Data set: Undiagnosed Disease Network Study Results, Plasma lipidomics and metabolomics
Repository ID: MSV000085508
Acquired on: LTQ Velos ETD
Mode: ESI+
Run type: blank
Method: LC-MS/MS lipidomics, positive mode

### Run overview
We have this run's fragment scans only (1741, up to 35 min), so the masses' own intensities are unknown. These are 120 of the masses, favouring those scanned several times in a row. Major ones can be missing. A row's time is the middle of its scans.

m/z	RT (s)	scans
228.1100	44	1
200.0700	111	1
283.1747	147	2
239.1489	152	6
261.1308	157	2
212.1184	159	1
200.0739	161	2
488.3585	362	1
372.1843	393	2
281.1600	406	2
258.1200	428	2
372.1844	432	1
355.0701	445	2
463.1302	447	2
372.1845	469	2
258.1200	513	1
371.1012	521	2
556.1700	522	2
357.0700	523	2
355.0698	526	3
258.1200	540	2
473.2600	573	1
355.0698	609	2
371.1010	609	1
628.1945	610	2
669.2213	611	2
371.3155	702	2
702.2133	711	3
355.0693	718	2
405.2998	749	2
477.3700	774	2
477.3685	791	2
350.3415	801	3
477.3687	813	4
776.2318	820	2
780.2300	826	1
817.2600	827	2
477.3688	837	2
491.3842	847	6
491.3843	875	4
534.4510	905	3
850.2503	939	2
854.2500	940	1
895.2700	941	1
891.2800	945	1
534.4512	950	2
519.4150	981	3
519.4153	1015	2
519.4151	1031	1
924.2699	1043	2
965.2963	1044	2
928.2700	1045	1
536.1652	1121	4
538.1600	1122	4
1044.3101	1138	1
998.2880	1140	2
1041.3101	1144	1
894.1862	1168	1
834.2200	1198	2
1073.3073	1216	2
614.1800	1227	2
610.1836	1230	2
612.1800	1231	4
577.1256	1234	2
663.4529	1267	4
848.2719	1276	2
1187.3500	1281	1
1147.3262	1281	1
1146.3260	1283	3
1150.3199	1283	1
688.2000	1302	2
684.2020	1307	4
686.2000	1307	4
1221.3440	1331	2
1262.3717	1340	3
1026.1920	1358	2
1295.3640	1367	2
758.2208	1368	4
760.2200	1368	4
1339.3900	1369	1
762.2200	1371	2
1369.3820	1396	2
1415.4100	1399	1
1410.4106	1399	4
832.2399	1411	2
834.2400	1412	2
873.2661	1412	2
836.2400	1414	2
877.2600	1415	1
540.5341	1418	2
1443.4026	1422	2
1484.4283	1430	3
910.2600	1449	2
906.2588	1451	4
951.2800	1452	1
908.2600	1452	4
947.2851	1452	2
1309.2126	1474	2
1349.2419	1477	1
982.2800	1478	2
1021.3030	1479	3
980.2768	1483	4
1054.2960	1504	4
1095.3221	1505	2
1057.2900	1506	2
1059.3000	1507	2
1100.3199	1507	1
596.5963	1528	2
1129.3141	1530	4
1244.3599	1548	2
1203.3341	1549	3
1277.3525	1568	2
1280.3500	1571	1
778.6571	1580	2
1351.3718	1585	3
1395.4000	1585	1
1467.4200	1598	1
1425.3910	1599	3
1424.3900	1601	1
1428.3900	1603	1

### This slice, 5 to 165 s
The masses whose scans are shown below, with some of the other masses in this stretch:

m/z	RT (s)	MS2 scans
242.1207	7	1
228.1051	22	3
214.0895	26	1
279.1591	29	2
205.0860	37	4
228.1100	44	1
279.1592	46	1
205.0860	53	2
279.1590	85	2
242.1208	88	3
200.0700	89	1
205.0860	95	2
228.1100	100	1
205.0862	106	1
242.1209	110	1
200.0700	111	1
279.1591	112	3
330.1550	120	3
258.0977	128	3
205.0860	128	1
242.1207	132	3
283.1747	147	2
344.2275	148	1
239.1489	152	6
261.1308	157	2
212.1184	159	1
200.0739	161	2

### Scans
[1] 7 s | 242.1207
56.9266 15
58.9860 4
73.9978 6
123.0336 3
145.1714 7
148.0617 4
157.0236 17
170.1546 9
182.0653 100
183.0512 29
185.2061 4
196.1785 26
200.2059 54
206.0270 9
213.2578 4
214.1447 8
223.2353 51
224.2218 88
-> Best ion formula, uncertain: C12H20NO2S+. A better scan would help confirm this. Much of the strong signal is not assigned to this ion.

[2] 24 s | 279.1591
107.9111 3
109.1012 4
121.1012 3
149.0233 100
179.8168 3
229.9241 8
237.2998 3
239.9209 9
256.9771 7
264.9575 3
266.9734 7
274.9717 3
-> Ion C16H23O4+, likely [M+H]+ of C16H22O4; structure open.
Annotated peaks: 109.1012 C8H13+; 149.0233 C8H5O3+

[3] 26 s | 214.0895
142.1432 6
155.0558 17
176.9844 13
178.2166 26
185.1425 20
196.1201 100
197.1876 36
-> Best ion formula, uncertain: C10H16NO2S+. A better scan would help confirm this. Much of the strong signal is not assigned to this ion.

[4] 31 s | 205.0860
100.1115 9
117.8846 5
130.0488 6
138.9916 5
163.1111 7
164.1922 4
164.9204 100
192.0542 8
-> Reads as inorganic or metal-containing ion. A better scan would help confirm this.

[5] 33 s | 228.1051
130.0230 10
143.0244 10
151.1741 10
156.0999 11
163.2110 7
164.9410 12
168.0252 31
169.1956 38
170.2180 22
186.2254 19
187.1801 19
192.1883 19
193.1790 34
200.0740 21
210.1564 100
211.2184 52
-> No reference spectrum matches. Formula: undetermined. Mass differences fit C2H4 to 200.0740.

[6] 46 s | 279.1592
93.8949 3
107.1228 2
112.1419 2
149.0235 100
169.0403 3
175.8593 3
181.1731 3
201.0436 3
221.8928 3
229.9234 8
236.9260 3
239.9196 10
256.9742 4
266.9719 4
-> Ion C16H23O4+, likely [M+H]+ of C16H22O4; structure open. A better scan would help confirm this.
Chance of each structure for C16H22O4 [M+H]+: Dibutyl phthalate, CCCCOC(=O)c1ccccc1C(=O)OCCCC (29%); Diisobutyl phthalate, CC(C)COC(=O)c1ccccc1C(=O)OCC(C)C (9%); MEHP, CCCCC(CC)COC(=O)c1ccccc1C(=O)O (6%); Octyl hydrogen phthalate, CCCCCCCCOC(=O)c1ccccc1C(=O)O (4%); something else (52%)
Annotated peaks: 149.0235 C8H5O3+

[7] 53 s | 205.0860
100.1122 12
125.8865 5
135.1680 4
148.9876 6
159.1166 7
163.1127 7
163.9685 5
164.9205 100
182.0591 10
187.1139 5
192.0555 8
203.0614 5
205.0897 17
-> Best ion formula, uncertain: C12H13O3+. A better scan would help confirm this.

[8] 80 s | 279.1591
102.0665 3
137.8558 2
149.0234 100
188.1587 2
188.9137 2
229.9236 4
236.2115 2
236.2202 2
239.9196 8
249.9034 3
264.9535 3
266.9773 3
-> Ion C16H23O4+, likely [M+H]+ of C16H22O4; structure open. A better scan would help confirm this.
Annotated peaks: 149.0234 C8H5O3+

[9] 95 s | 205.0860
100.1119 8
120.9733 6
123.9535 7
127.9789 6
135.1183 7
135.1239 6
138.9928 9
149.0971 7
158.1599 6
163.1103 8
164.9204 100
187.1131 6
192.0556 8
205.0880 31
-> Reads as inorganic or metal-containing ion. A better scan would help confirm this.

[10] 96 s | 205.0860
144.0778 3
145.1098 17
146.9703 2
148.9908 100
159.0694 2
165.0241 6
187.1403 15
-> Reads as inorganic or metal-containing ion. A better scan would help confirm this.

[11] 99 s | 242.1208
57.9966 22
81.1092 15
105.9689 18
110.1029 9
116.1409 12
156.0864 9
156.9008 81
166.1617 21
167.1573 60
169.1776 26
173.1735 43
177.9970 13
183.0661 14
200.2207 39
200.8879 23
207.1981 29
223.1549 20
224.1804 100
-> Best ion formula, uncertain: C12H20NO2S+. A better scan would help confirm this. Much of the strong signal is not assigned to this ion.

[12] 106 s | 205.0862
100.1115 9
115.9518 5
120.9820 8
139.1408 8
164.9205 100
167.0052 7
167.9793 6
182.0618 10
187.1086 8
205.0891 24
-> Reads as inorganic or metal-containing ion. A better scan would help confirm this.

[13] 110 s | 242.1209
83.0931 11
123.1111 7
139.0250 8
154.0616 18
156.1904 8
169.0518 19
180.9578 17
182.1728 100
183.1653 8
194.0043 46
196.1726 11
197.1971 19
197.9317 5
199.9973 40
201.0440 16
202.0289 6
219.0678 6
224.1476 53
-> Best ion formula, uncertain: C12H20NO2S+. A better scan would help confirm this. Much of the strong signal is not assigned to this ion.

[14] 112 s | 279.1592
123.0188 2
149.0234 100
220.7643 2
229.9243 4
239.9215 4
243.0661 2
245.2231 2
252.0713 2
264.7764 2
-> Ion C16H23O4+, likely [M+H]+ of C16H22O4; structure open.
Annotated peaks: 149.0234 C8H5O3+

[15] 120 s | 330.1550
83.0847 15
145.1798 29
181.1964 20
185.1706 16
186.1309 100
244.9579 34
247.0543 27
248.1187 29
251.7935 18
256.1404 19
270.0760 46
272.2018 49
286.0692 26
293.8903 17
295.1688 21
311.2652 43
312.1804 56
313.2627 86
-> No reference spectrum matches. Formula: undetermined. Fragments with one fitting formula: 83.0847 C6H11+.

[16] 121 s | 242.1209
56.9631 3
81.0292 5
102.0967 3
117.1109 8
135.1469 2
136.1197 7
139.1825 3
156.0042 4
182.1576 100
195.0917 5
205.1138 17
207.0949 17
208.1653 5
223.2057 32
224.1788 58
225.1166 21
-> Best ion formula, uncertain: C12H20NO2S+. A better scan would help confirm this. Much of the strong signal is not assigned to this ion.

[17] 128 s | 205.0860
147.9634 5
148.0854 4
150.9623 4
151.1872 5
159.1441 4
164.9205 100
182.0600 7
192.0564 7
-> Reads as inorganic or metal-containing ion. A better scan would help confirm this.

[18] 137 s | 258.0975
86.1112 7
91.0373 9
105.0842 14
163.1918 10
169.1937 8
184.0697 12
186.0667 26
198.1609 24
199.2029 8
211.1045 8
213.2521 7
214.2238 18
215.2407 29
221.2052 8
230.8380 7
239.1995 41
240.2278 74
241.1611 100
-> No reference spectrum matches. Formula: undetermined.

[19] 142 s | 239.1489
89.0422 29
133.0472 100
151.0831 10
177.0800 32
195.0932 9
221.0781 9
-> The ion is C10H23O6+. A better scan would help confirm this. Much of the strong signal is not assigned to this ion.

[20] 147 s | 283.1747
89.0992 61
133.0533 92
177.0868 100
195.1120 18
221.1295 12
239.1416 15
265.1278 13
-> The ion is C12H27O7+. A better scan would help confirm this. Much of the strong signal is not assigned to this ion.

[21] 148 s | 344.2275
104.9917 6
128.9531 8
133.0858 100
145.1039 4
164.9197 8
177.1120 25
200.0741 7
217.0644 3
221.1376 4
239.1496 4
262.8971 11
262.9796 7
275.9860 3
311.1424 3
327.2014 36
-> Likely heptaethylene glycol, OCCOCCOCCOCCOCCOCCOCCO (C14H30O8, [M+NH4]+). A better scan would help confirm this.
Chance of each structure for C14H30O8 [M+NH4]+: heptaethylene glycol, OCCOCCOCCOCCOCCOCCOCCO (86%); something else (14%)
Annotated peaks: 133.0858 C6H13O3+ (*CCOCCOCCO); 177.1120 C8H17O4+ (*CCOCCOCCOCCO); 239.1496 C10H23O6+ (*OCCOCCOCCOCCOCCO); 327.2014 C14H31O8+ loss of NH3

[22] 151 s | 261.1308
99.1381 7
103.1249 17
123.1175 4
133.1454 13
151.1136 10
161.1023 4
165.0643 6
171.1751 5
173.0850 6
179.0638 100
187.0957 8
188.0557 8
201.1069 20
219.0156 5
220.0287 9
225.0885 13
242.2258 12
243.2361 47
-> Best ion formula, uncertain: C10H22NaO6+. Another ion of the same compound would help confirm this. Much of the strong signal is not assigned to this ion.

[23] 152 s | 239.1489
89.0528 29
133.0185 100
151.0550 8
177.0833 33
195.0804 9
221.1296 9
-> The ion is C10H23O6+. A better scan would help confirm this. Much of the strong signal is not assigned to this ion.

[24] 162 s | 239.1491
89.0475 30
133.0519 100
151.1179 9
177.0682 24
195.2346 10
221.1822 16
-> The ion is C10H23O6+. A better scan would help confirm this. Much of the strong signal is not assigned to this ion.

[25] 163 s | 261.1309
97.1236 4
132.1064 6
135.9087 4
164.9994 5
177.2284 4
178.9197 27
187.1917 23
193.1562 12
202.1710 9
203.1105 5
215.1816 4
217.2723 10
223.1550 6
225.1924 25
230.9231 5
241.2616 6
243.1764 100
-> The ion is C10H22NaO6+. Another ion of the same compound would help confirm this. Much of the strong signal is not assigned to this ion.

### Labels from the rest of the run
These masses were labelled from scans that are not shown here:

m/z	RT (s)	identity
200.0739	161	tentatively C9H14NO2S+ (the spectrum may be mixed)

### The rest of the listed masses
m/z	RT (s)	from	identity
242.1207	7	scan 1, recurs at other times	tentatively C12H20NO2S+ (the spectrum may be mixed) (perhaps background, or a peak's tail)
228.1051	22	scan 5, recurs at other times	unlabelled (perhaps background, or a peak's tail)
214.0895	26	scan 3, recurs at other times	tentatively C10H16NO2S+ (the spectrum may be mixed) (perhaps background, or a peak's tail)
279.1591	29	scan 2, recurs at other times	probably C16H22O4 [M+H]+ (perhaps background, or a peak's tail)
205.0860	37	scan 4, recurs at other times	probably an inorganic or metal-containing ion (perhaps background, or a peak's tail)
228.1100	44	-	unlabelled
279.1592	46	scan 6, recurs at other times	probably C16H22O4 [M+H]+ (perhaps background, or a peak's tail)
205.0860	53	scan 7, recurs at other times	tentatively C12H13O3+ (perhaps background, or a peak's tail)
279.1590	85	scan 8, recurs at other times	probably C16H22O4 [M+H]+ (perhaps background, or a peak's tail)
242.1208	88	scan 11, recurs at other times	tentatively C12H20NO2S+ (the spectrum may be mixed) (perhaps background, or a peak's tail)
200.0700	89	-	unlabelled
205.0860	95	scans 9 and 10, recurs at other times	probably an inorganic or metal-containing ion (perhaps background, or a peak's tail)
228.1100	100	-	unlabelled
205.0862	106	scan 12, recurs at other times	probably an inorganic or metal-containing ion (perhaps background, or a peak's tail)
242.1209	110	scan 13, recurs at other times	tentatively C12H20NO2S+ (the spectrum may be mixed) (perhaps background, or a peak's tail)
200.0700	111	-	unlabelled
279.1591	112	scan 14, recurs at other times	probably C16H22O4 [M+H]+ (perhaps background, or a peak's tail)
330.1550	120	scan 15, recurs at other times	unlabelled (perhaps background, or a peak's tail)
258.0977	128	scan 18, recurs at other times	unlabelled (perhaps background, or a peak's tail)
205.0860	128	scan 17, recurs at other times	probably an inorganic or metal-containing ion (perhaps background, or a peak's tail)
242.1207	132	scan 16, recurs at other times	tentatively C12H20NO2S+ (the spectrum may be mixed) (perhaps background, or a peak's tail)
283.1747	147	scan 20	probably C12H27O7+ (the spectrum may be mixed)
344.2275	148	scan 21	likely heptaethylene glycol, C14H30O8 [M+NH4]+, usually a lab contaminant
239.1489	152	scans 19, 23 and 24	probably C10H23O6+ (the spectrum may be mixed)
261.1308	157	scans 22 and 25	tentatively C10H22NaO6+ (the spectrum may be mixed)
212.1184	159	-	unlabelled